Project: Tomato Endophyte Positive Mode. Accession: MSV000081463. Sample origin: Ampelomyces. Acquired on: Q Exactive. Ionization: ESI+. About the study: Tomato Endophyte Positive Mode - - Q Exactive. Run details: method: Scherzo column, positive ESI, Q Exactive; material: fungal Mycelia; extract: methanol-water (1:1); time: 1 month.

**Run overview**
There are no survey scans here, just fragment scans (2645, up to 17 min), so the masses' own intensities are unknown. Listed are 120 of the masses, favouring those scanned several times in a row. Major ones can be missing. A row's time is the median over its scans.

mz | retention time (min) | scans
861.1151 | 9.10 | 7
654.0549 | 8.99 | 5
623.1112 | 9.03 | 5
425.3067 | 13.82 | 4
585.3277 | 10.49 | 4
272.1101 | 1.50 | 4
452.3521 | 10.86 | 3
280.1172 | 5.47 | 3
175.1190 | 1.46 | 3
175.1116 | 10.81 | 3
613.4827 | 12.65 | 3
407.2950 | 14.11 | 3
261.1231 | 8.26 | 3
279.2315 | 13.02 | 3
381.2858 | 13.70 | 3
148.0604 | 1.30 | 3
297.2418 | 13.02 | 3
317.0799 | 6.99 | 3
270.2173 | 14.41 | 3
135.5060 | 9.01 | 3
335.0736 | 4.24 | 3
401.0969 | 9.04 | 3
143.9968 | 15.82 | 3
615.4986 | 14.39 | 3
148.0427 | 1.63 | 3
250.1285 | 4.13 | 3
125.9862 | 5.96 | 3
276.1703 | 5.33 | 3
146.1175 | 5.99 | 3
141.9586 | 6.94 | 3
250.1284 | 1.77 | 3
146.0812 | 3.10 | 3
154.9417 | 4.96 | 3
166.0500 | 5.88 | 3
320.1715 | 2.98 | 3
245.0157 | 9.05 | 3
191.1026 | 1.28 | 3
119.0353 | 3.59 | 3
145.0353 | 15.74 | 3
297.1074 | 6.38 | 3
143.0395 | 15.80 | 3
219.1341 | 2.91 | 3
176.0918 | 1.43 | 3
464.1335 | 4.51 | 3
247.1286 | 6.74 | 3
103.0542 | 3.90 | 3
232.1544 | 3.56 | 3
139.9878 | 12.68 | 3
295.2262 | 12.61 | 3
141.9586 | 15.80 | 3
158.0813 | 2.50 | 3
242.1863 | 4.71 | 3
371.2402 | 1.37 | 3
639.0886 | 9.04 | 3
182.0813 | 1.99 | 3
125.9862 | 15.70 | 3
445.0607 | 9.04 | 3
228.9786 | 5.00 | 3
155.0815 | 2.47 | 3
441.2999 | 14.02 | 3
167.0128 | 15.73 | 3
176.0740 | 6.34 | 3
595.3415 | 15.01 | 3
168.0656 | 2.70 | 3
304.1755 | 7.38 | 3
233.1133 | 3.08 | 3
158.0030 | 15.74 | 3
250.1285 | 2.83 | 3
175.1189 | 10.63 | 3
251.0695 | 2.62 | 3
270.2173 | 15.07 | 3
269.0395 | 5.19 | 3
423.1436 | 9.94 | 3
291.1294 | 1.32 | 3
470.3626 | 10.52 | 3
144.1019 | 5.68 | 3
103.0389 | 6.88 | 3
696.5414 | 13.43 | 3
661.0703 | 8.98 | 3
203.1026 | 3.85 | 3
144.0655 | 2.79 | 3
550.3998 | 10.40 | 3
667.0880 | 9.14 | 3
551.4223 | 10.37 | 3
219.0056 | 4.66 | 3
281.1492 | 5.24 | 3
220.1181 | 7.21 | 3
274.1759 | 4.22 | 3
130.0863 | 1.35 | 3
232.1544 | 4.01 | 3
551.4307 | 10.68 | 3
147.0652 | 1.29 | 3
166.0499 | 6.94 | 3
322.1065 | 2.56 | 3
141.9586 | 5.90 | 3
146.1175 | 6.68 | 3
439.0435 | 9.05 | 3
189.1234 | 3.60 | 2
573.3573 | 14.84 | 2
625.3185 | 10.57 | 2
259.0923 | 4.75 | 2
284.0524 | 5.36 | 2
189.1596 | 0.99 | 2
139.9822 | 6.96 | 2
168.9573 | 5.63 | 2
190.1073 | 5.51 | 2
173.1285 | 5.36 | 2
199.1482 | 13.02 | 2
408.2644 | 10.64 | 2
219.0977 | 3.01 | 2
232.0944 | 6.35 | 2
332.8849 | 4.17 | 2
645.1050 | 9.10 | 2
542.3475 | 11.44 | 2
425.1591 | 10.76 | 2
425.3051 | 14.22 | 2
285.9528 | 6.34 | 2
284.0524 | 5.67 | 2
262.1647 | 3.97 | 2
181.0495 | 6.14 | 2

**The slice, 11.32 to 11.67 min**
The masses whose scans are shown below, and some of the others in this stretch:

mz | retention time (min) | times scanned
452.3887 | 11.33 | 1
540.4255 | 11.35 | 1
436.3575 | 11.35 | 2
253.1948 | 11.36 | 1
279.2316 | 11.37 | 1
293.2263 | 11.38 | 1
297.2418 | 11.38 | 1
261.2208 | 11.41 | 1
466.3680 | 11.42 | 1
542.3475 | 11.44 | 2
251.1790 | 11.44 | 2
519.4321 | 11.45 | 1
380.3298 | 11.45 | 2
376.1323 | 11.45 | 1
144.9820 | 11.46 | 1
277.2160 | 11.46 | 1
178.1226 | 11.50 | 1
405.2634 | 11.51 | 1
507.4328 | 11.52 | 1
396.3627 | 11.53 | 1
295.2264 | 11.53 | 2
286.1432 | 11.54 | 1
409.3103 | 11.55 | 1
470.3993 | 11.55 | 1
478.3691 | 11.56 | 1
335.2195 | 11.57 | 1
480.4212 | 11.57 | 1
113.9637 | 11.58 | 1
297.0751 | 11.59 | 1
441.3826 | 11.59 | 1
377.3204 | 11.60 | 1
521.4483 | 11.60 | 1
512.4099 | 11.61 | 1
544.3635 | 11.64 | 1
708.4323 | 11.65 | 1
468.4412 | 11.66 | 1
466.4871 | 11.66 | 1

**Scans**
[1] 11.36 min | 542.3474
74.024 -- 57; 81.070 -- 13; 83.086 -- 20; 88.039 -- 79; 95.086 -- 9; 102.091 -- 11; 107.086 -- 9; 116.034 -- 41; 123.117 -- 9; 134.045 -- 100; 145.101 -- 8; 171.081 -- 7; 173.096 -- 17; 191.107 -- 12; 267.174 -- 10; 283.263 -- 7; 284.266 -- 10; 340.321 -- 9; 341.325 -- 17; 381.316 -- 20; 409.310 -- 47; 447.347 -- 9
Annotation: Composition C32H48NO6+; not identified further. Confidence 0.94. Class: Steroids and steroid derivatives.
Peak formulas, by exact mass: 74.024 C2H4NO2+; 81.070 C6H9+; 83.086 C6H11+; 88.039 C3H6NO2+; 95.086 C7H11+; 102.091 C5H12NO+; 107.086 C8H11+; 116.034 C4H6NO3+; 123.117 C9H15+; 134.045 C4H8NO4+; 145.101 C11H13+; 171.081 C12H11O+; 173.096 C12H13O+; 191.107 C12H15O2+; 267.174 C19H23O+; 283.263 C18H35O2+; 340.321 C21H42NO2+; 381.316 C27H41O+ loss of C5H7NO5; 409.310 C28H41O2+ loss of C4H7NO4

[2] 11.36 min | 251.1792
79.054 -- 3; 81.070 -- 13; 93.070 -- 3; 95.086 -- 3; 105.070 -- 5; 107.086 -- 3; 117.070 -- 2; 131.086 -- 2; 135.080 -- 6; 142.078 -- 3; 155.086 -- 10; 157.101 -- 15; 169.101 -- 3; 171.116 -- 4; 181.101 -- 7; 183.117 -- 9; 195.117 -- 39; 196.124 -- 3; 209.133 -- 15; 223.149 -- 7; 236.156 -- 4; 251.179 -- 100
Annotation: Composition C19H23+; not identified further. Confidence 0.99.
Peak formulas, by exact mass: 79.054 C6H7+ loss of C13H16; 81.070 C6H9+ loss of C13H14; 93.070 C7H9+ loss of C12H14; 95.086 C7H11+ loss of C12H12; 105.070 C8H9+ loss of C11H14; 107.086 C8H11+ loss of C11H12; 117.070 C9H9+ loss of C10H14; 131.086 C10H11+ loss of C9H12; 155.086 C12H11+ loss of C7H12; 157.101 C12H13+ loss of C7H10; 169.101 C13H13+ loss of C6H10; 171.116 C13H15+ loss of C6H8; 181.101 C14H13+ loss of C5H10; 183.117 C14H15+ loss of C5H8; 195.117 C15H15+ loss of C4H8; 209.133 C16H17+ loss of C3H6; 223.149 C17H19+ loss of C2H4; 236.156 C18H20+•; 251.179 precursor

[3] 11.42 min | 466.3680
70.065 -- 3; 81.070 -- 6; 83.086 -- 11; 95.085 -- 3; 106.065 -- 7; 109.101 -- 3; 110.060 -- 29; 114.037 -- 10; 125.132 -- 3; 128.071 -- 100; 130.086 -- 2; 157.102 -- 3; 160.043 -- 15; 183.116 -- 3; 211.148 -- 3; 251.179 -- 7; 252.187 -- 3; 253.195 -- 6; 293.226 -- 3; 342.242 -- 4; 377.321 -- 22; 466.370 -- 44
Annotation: Ion formula probably C31H48NO2+. This ion alone may not settle the call. Confidence 0.52.
Peak formulas, by exact mass: 81.070 C6H9+; 83.086 C6H11+; 106.065 C7H8N+; 110.060 C6H8NO+; 128.071 C6H10NO2+; 251.179 C19H23+; 253.195 C19H25+; 377.321 C28H41+ loss of C3H7NO2; 466.370 precursor

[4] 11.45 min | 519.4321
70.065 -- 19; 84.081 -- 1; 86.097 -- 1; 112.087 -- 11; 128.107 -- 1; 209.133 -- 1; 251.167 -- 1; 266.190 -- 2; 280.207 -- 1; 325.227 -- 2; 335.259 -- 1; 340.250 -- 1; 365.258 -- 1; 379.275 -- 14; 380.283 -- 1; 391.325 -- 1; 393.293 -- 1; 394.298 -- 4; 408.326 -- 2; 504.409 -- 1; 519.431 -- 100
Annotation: Low-mass fragments fit 112.087 C5H10N3+, 86.097 C5H12N+, 70.065 C4H8N+. No confident formula. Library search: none.

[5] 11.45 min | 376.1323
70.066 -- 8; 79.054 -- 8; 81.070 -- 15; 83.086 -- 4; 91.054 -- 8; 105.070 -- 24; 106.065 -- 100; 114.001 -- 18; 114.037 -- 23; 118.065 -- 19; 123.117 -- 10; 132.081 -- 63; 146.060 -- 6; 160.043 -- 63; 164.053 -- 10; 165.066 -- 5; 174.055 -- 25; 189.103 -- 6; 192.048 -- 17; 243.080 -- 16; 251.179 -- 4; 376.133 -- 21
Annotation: Likely formula C18H21N3O4S ([M+H]+, ion C18H22N3O4S+). Confidence 0.75.
Peak formulas, by exact mass: 70.066 C4H8N+; 79.054 C6H7+; 81.070 C6H9+; 91.054 C7H7+; 105.070 C8H9+; 106.065 C7H8N+; 114.001 C4H4NOS+; 114.037 C5H8NS+; 118.065 C8H8N+; 123.117 C9H15+; 132.081 C9H10N+; 146.060 C9H8NO+; 160.043 C6H10NO2S+; 164.053 C9H10NS+; 165.066 C8H9N2O2+; 174.055 C10H8NO2+; 189.103 C11H13N2O+ loss of C7H9NO3S; 192.048 C10H10NOS+ loss of C8H12N2O3; 243.080 C10H15N2O3S+ loss of C8H7NO; 376.133 precursor

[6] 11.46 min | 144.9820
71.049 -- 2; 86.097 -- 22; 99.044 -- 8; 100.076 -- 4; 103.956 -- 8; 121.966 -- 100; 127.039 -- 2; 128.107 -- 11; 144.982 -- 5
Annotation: Reads as inorganic or metal-containing ion. A better scan would help confirm this. Confidence 0.78.

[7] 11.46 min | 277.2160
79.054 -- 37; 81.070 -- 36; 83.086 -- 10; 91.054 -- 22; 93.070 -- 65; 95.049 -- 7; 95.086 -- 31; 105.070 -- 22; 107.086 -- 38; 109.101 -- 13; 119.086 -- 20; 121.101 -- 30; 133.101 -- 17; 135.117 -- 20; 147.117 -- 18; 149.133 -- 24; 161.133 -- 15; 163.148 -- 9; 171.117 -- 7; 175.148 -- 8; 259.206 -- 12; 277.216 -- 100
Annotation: Composition C18H29O2+; not identified further. Confidence 1.00.
Peak formulas, by exact mass: 79.054 C6H7+ loss of C12H22O2; 81.070 C6H9+ loss of C12H20O2; 83.086 C6H11+ loss of C12H18O2; 91.054 C7H7+ loss of C11H22O2; 93.070 C7H9+ loss of C11H20O2; 95.049 C6H7O+ loss of C12H22O; 95.086 C7H11+ loss of C11H18O2; 105.070 C8H9+ loss of C10H20O2; 107.086 C8H11+ loss of C10H18O2; 109.101 C8H13+ loss of C10H16O2; 119.086 C9H11+ loss of C9H18O2; 121.101 C9H13+ loss of C9H16O2; 133.101 C10H13+ loss of C8H16O2; 135.117 C10H15+ loss of C8H14O2; 147.117 C11H15+ loss of C7H14O2; 149.133 C11H17+ loss of C7H12O2; 161.133 C12H17+ loss of C6H12O2; 163.148 C12H19+ loss of C6H10O2; 175.148 C13H19+ loss of C5H10O2; 259.206 C18H27O+ loss of H2O; 277.216 precursor

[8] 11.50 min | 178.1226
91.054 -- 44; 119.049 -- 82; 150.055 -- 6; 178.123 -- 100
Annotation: Composition C11H16NO+; not identified further. Confidence 1.00.
Possible structures for C11H16NO [M]+ (probability): [(E)-2-(4-hydroxyphenyl)ethenyl]-trimethylazanium, C[N+](C)(C)C=Cc1ccc(O)cc1 (12%); trimethyl(phenacyl)azanium, C[N+](C)(C)CC(=O)c1ccccc1 (10%); trimethyl-(4-methylbenzoyl)azanium, Cc1ccc(C(=O)[N+](C)(C)C)cc1 (6%); (2-formylphenyl)methyl-trimethylazanium, C[N+](C)(C)Cc1ccccc1C=O (5%); none of these (67%)
Peak formulas, by exact mass: 91.054 C7H7+ loss of C4H9NO; 119.049 C8H7O+ loss of C3H9N; 178.123 precursor

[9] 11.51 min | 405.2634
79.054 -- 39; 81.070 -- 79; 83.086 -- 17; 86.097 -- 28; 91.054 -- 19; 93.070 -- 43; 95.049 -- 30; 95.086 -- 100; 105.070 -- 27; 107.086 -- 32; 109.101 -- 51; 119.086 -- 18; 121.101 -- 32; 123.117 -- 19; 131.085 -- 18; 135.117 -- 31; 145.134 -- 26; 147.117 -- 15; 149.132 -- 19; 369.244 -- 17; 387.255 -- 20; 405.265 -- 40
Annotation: Precursor loses 2 H2O to 369.244. Low-mass fragments fit 149.132 C11H17+, 147.117 C11H15+, 145.134 C7H17N2O+, 135.117 C10H15+, 131.085 C10H11+, 123.117 C9H15+, 121.101 C9H13+, 119.086 C9H11+, 109.101 C8H13+, 107.086 C8H11+, 105.070 C8H9+, 95.086 C7H11+, 95.049 C6H7O+, 93.070 C7H9+, 91.054 C7H7+, 86.097 C5H12N+, 83.086 C6H11+, 81.070 C6H9+, 79.054 C6H7+. No confident formula. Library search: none.

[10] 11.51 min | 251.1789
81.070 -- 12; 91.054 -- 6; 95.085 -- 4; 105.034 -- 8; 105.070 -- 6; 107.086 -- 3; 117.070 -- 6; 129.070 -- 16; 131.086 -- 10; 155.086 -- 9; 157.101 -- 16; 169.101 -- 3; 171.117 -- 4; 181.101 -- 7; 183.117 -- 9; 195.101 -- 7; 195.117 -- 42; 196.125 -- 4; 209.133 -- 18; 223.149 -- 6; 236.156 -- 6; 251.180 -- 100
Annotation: Ion formula probably C19H23+. Confidence 0.78.
Peak formulas, by exact mass: 81.070 C6H9+ loss of C13H14; 91.054 C7H7+ loss of C12H16; 95.085 C7H11+ loss of C12H12; 105.070 C8H9+ loss of C11H14; 107.086 C8H11+ loss of C11H12; 117.070 C9H9+ loss of C10H14; 129.070 C10H9+ loss of C9H14; 131.086 C10H11+ loss of C9H12; 155.086 C12H11+ loss of C7H12; 157.101 C12H13+ loss of C7H10; 169.101 C13H13+ loss of C6H10; 171.117 C13H15+ loss of C6H8; 181.101 C14H13+ loss of C5H10; 183.117 C14H15+ loss of C5H8; 195.117 C15H15+ loss of C4H8; 209.133 C16H17+ loss of C3H6; 223.149 C17H19+ loss of C2H4; 236.156 C18H20+•; 251.180 precursor

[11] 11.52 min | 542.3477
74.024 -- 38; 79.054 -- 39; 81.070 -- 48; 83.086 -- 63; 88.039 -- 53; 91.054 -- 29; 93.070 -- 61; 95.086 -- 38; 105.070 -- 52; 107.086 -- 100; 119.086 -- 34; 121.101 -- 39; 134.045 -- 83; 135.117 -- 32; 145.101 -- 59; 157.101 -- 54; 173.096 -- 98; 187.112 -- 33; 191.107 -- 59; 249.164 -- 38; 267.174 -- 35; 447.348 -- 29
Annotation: Composition C32H48NO6+; not identified further. Confidence 0.94.
Peak formulas, by exact mass: 74.024 C2H4NO2+; 79.054 C6H7+; 81.070 C6H9+; 83.086 C6H11+; 88.039 C3H6NO2+; 91.054 C7H7+; 93.070 C7H9+; 95.086 C7H11+; 105.070 C8H9+; 107.086 C8H11+; 119.086 C9H11+; 121.101 C9H13+; 134.045 C4H8NO4+; 135.117 C10H15+; 145.101 C11H13+; 157.101 C12H13+; 173.096 C12H13O+; 187.112 C13H15O+; 191.107 C12H15O2+; 249.164 C19H21+; 267.174 C19H23O+

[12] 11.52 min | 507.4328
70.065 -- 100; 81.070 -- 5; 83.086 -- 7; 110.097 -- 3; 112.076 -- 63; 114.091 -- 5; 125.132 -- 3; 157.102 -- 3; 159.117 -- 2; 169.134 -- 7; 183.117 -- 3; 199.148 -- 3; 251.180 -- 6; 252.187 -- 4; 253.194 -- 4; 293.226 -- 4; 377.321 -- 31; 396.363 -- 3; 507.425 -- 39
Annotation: Low-mass fragments fit 169.134 C9H17N2O+, 114.091 C6H12NO+, 112.076 C6H10NO+, 83.086 C6H11+, 70.065 C4H8N+. Tentative formulas, best first: C34H55N2O+, score 0.13. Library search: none.

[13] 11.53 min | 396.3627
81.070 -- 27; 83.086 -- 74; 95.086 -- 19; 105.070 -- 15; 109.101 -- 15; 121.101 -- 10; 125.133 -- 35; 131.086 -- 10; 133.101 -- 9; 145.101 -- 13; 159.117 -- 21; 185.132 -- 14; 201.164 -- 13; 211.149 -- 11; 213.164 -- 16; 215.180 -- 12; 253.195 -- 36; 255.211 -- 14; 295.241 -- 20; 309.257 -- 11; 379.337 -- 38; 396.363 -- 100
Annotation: Ion formula probably C28H46N+. Confidence 0.70. Class: Steroids and steroid derivatives.
Peak formulas, by exact mass: 81.070 C6H9+; 83.086 C6H11+; 95.086 C7H11+; 105.070 C8H9+; 109.101 C8H13+; 121.101 C9H13+; 125.133 C9H17+; 131.086 C10H11+; 133.101 C10H13+; 145.101 C11H13+; 159.117 C12H15+; 185.132 C14H17+; 201.164 C15H21+ loss of C13H25N; 211.149 C16H19+ loss of C12H27N; 213.164 C16H21+ loss of C12H25N; 215.180 C16H23+ loss of C12H23N; 253.195 C19H25+ loss of C9H21N; 255.211 C19H27+ loss of C9H19N; 295.241 C22H31+ loss of C6H15N; 309.257 C23H33+ loss of C5H13N; 379.337 C28H43+ loss of NH3; 396.363 precursor

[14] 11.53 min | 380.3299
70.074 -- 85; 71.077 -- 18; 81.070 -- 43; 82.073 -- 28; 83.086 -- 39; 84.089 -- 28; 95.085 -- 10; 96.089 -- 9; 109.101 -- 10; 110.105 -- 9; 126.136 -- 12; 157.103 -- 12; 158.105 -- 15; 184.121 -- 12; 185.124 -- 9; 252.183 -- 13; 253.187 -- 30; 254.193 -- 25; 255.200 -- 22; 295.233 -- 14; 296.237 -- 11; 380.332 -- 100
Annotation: Low-mass fragments fit 109.101 C8H13+, 95.085 C7H11+, 83.086 C6H11+, 81.070 C6H9+. No confident formula. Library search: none.

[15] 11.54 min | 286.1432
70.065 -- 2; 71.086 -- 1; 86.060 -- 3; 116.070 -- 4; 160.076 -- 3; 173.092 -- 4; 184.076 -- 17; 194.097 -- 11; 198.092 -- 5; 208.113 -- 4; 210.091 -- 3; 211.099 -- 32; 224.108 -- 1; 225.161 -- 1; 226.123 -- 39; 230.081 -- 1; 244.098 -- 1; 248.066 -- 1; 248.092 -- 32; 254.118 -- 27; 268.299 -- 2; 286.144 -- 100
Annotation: Precursor loses CH4O to 254.118, C2H4O2 to 226.123. Low-mass fragments fit 116.070 C5H10NO2+, 86.060 C4H8NO+, 70.065 C4H8N+. No confident formula. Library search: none.

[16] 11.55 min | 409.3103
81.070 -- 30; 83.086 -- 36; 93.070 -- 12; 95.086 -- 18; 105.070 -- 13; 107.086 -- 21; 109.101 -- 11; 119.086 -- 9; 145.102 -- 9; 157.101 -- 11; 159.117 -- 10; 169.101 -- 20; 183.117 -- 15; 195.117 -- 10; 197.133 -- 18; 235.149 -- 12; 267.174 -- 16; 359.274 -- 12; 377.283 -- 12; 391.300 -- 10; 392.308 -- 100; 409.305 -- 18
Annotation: Composition C28H41O2+; not identified further. Confidence 0.94.
Peak formulas, by exact mass: 81.070 C6H9+; 83.086 C6H11+; 93.070 C7H9+; 95.086 C7H11+; 105.070 C8H9+; 107.086 C8H11+; 109.101 C8H13+; 119.086 C9H11+; 145.102 C11H13+; 157.101 C12H13+; 159.117 C12H15+; 169.101 C13H13+; 183.117 C14H15+; 195.117 C15H15+; 197.133 C15H17+; 235.149 C18H19+ loss of C10H22O2; 267.174 C19H23O+ loss of C9H18O; 359.274 C27H35+; 377.283 C27H37O+ loss of CH4O; 391.300 C28H39O+ loss of H2O; 392.308 C28H40O+•

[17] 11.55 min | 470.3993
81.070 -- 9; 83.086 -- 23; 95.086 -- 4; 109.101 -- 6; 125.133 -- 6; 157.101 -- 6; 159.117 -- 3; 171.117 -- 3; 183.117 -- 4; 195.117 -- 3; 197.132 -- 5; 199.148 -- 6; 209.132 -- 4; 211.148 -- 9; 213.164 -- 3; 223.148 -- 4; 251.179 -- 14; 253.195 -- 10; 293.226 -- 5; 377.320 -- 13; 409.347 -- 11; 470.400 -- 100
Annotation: Tentative formulas, best first: C31H52NO2+, score 0.90. The first would be C31H51NO2 as [M+H]+. If C31H52NO2+: assigned product ions: 409.347 C29H45O+, 377.320 C28H41+, 253.195 C19H25+, 251.179 C19H23+, 223.148 C17H19+, 213.164 C16H21+, 211.148 C16H19+, 209.132 C16H17+, 199.148 C15H19+, 197.132 C15H17+, 195.117 C15H15+, 183.117 C14H15+, 171.117 C13H15+, 159.117 C12H15+, 157.101 C12H13+, 125.133 C9H17+, 109.101 C8H13+, 95.086 C7H11+, 83.086 C6H11+, 81.070 C6H9+. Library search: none.

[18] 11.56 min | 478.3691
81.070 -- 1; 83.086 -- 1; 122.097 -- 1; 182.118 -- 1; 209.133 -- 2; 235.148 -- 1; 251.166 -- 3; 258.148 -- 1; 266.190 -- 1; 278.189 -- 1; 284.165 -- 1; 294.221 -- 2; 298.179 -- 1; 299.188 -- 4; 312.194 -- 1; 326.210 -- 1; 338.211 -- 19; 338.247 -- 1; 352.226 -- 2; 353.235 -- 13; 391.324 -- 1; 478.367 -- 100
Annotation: Tentative formulas, best first: C32H48NO2+, score 0.72. If C32H48NO2+: fragment formulas: 352.226 C23H30NO2+, 338.247 C23H32NO+, 338.211 C22H28NO2+, 326.210 C21H28NO2+, 298.179 C19H24NO2+, 294.221 C21H28N+, 284.165 C18H22NO2+, 266.190 C19H24N+, 235.148 C18H19+, 209.133 C16H17+, 182.118 C10H16NO2+, 122.097 C8H12N+, 81.070 C6H9+. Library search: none.

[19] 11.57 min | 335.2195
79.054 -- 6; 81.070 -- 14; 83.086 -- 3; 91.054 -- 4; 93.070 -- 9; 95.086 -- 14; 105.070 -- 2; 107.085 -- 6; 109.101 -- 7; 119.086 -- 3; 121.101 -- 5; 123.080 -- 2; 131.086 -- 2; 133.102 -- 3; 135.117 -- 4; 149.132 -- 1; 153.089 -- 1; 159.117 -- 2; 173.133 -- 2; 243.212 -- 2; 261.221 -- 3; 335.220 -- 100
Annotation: Likely formula C18H32O4 ([M+Na]+, ion C18H32NaO4+). Confidence 0.91.
Peak formulas, by exact mass: 79.054 C6H7+; 81.070 C6H9+; 83.086 C6H11+; 91.054 C7H7+; 93.070 C7H9+; 95.086 C7H11+; 105.070 C8H9+; 107.085 C8H11+; 109.101 C8H13+; 119.086 C9H11+; 121.101 C9H13+; 123.080 C8H11O+; 131.086 C10H11+; 133.102 C10H13+; 135.117 C10H15+; 149.132 C11H17+ loss of C7H15NaO4; 153.089 C7H14NaO2+ loss of C11H18O2; 159.117 C12H15+; 173.133 C13H17+; 261.221 C18H29O+; 335.220 precursor

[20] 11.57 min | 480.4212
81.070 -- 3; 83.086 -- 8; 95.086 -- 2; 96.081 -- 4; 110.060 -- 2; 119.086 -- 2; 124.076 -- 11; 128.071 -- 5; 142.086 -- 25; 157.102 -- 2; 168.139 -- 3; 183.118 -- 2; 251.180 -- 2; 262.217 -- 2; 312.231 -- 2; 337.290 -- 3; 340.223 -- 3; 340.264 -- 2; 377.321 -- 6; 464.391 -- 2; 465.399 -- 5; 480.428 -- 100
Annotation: Low-mass fragments fit 168.139 C10H18NO+, 157.102 C12H13+, 142.086 C7H12NO2+, 128.071 C6H10NO2+, 124.076 C7H10NO+, 119.086 C9H11+, 110.060 C6H8NO+, 96.081 C6H10N+, 95.086 C7H11+, 83.086 C6H11+, 81.070 C6H9+. No confident formula. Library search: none.

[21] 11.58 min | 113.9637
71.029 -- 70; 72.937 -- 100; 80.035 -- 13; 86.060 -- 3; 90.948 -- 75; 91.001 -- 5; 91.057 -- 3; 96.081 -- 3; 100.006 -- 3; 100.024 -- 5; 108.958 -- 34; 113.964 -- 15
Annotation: Reads as iron adduct ion (FeC2H4NO+). Confidence 0.97.

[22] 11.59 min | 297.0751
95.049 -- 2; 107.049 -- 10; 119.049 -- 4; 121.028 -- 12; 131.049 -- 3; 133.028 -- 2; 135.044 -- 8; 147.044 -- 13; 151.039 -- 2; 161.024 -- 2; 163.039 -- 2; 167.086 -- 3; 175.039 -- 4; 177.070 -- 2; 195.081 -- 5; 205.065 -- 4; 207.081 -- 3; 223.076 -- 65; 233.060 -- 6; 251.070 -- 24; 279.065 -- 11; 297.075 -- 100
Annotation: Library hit: O=C1OC(=Cc2ccc(O)cc2)C(=O)C1c1ccc(O)cc1; C17H12O5; [M+H]+. A positional isomer or stereoisomer could give the same spectrum.
Peak formulas, by exact mass: 107.049 C7H7O+ loss of C10H6O4; 119.049 C8H7O+ loss of C9H6O4; 121.028 C7H5O2+ loss of C10H8O3; 131.049 C9H7O+ loss of C8H6O4; 133.028 C8H5O2+ loss of C9H8O3; 135.044 C8H7O2+ loss of C9H6O3; 147.044 C9H7O2+ coumaroyl acylium; 151.039 C8H7O3+ loss of C9H6O2; 161.024 C9H5O3+ loss of C8H8O2; 163.039 C9H7O3+ loss of C8H6O2; 167.086 C13H11+ loss of C4H2O5; 175.039 C10H7O3+ loss of C7H6O2; 177.070 C14H9+ loss of C3H4O5; 195.081 C14H11O+ loss of C3H2O4; 205.065 C15H9O+ loss of C2H4O4; 207.081 C15H11O+ loss of C2H2O4; 223.076 C15H11O2+ loss of C2H2O3; 233.060 C16H9O2+ loss of CH2O2 + H2O; 251.070 C16H11O3+ loss of CH2O2; 279.065 C17H11O4+ loss of H2O; 297.075 precursor

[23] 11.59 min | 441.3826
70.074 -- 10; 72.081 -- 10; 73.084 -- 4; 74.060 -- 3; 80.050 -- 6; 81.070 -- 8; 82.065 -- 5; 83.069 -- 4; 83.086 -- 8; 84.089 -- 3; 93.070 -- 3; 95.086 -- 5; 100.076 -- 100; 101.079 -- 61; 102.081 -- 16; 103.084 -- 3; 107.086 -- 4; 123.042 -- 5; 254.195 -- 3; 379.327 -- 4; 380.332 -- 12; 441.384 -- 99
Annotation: Low-mass fragments fit 100.076 C5H10NO+, 83.086 C6H11+, 82.065 C5H8N+, 81.070 C6H9+, 80.050 C5H6N+, 72.081 C4H10N+. No confident formula. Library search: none.

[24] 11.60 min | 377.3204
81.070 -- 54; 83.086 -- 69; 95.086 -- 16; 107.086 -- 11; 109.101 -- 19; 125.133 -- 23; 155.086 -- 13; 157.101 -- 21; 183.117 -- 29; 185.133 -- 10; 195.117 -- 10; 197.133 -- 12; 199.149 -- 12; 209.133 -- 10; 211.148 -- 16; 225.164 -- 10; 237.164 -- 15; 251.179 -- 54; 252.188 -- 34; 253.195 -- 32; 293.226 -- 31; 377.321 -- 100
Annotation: Composition C28H41+; not identified further. Confidence 0.94. Class: Steroids and steroid derivatives.
Possible structures (probability): CC(C)C(C)C=CC(C)C1CCC2C3=CC=C4C=CCCC4(C)C3=CCC21C as [M+H]+ (10%); 1alpha-hydroxyvitamin D2, C=C1C(=CC=C2CCCC3(C)C2CCC3C(C)C=CC(C)C(C)C)CC(O)CC1O as [M+H-2H2O]+ (3%); none of these (87%)
Peak formulas, by exact mass: 81.070 C6H9+; 83.086 C6H11+; 95.086 C7H11+; 107.086 C8H11+; 109.101 C8H13+; 125.133 C9H17+; 155.086 C12H11+; 157.101 C12H13+; 183.117 C14H15+ loss of C14H26; 185.133 C14H17+ loss of C14H24; 195.117 C15H15+ loss of C13H26; 197.133 C15H17+ loss of C13H24; 199.149 C15H19+ loss of C13H22; 209.133 C16H17+ loss of C12H24; 211.148 C16H19+ loss of C12H22; 225.164 C17H21+ loss of C11H20; 237.164 C18H21+ loss of C10H20; 251.179 C19H23+ loss of C9H18; 252.188 C19H24+•; 253.195 C19H25+ loss of C9H16; 293.226 C22H29+ loss of C6H12; 377.321 precursor

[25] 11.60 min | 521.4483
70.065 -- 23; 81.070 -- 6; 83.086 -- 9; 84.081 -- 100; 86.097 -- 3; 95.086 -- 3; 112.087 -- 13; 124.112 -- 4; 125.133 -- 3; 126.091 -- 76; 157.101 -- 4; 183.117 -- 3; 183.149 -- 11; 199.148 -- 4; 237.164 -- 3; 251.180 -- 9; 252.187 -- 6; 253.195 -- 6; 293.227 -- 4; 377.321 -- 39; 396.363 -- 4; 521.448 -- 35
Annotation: Low-mass fragments fit 126.091 C7H12NO+, 112.087 C5H10N3+, 84.081 C5H10N+, 83.086 C6H11+, 81.070 C6H9+, 70.065 C4H8N+. Tentative formulas, best first: C35H57N2O+, score 0.13. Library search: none.

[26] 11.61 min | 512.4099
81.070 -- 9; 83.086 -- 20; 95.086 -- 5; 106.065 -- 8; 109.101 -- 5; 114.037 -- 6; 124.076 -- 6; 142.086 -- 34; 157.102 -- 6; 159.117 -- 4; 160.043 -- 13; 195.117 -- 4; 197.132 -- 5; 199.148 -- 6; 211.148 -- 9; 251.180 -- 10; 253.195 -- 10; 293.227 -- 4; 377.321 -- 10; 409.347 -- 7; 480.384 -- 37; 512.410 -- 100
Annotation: Precursor loses CH4O to 480.384. Tentative formulas, best first: C33H54NO3+, score 0.80. If C33H54NO3+: fragments: 480.384 C32H50NO2+, 409.347 C29H45O+, 377.321 C28H41+, 293.227 C22H29+, 253.195 C19H25+, 251.180 C19H23+, 211.148 C16H19+, 199.148 C15H19+, 197.132 C15H17+, 195.117 C15H15+, 159.117 C12H15+, 157.102 C12H13+, 142.086 C7H12NO2+, 124.076 C7H10NO+, 109.101 C8H13+, 106.065 C7H8N+, 95.086 C7H11+, 83.086 C6H11+, 81.070 C6H9+. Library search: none.

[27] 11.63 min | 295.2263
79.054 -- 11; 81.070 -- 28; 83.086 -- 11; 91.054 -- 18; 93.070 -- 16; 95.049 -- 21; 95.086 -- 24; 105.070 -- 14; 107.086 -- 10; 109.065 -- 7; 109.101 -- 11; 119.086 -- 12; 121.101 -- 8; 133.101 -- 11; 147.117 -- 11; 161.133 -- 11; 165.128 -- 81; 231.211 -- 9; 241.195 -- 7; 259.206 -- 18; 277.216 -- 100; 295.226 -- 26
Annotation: Composition C18H31O3+; not identified further. Confidence 1.00.
Peak formulas, by exact mass: 79.054 C6H7+; 81.070 C6H9+; 83.086 C6H11+; 91.054 C7H7+; 93.070 C7H9+; 95.049 C6H7O+; 95.086 C7H11+; 105.070 C8H9+ loss of C10H22O3; 107.086 C8H11+ loss of C10H20O3; 109.065 C7H9O+ loss of C11H22O2; 109.101 C8H13+ loss of C10H18O3; 119.086 C9H11+ loss of C9H20O3; 121.101 C9H13+ loss of C9H18O3; 133.101 C10H13+ loss of C8H18O3; 147.117 C11H15+ loss of C7H16O3; 161.133 C12H17+ loss of C6H14O3; 165.128 C11H17O+ loss of C7H14O2; 231.211 C17H27+ loss of CH2O2 + H2O; 241.195 C18H25+ loss of 3 H2O; 259.206 C18H27O+ loss of 2 H2O; 277.216 C18H29O2+ loss of H2O; 295.226 precursor

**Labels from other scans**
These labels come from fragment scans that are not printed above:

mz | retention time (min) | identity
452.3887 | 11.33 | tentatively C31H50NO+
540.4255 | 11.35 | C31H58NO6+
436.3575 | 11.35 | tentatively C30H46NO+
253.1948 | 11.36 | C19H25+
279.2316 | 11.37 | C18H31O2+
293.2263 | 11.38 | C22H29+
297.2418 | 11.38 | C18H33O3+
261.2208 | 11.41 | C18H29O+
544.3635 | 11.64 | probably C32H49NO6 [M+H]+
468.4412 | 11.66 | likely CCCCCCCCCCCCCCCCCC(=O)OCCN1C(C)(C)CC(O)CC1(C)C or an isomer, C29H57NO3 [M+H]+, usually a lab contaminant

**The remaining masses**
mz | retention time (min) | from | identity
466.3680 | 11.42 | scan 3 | tentatively C31H48NO2+
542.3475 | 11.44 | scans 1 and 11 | C32H48NO6+
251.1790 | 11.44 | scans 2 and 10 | C19H23+
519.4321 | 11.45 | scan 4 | unlabelled
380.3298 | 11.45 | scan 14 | unlabelled
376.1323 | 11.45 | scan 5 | probably C18H21N3O4S [M+H]+
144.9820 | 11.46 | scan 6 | probably an inorganic or metal-containing ion
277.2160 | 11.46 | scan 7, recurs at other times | C18H29O2+ (perhaps background, or a peak's tail)
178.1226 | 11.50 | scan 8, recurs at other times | C11H16NO+ (perhaps background, or a peak's tail)
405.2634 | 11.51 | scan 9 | unlabelled
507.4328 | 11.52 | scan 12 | unlabelled
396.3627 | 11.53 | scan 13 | tentatively C28H46N+
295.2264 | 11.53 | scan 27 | C18H31O3+
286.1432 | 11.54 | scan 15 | unlabelled
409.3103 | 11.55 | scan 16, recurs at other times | C28H41O2+ (perhaps background, or a peak's tail)
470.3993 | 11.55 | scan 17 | unlabelled
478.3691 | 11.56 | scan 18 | unlabelled
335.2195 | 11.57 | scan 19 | probably C18H32O4 [M+Na]+
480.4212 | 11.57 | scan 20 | unlabelled
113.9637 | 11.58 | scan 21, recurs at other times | probably an iron adduct ion (perhaps background, or a peak's tail)
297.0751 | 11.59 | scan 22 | putatively O=C1OC(=Cc2ccc(O)cc2)C(=O)C1c1ccc(O)cc1, C17H12O5 [M+H]+
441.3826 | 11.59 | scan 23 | unlabelled
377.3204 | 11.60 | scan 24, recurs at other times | C28H41+ (perhaps background, or a peak's tail)
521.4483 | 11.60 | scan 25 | unlabelled
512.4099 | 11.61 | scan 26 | unlabelled
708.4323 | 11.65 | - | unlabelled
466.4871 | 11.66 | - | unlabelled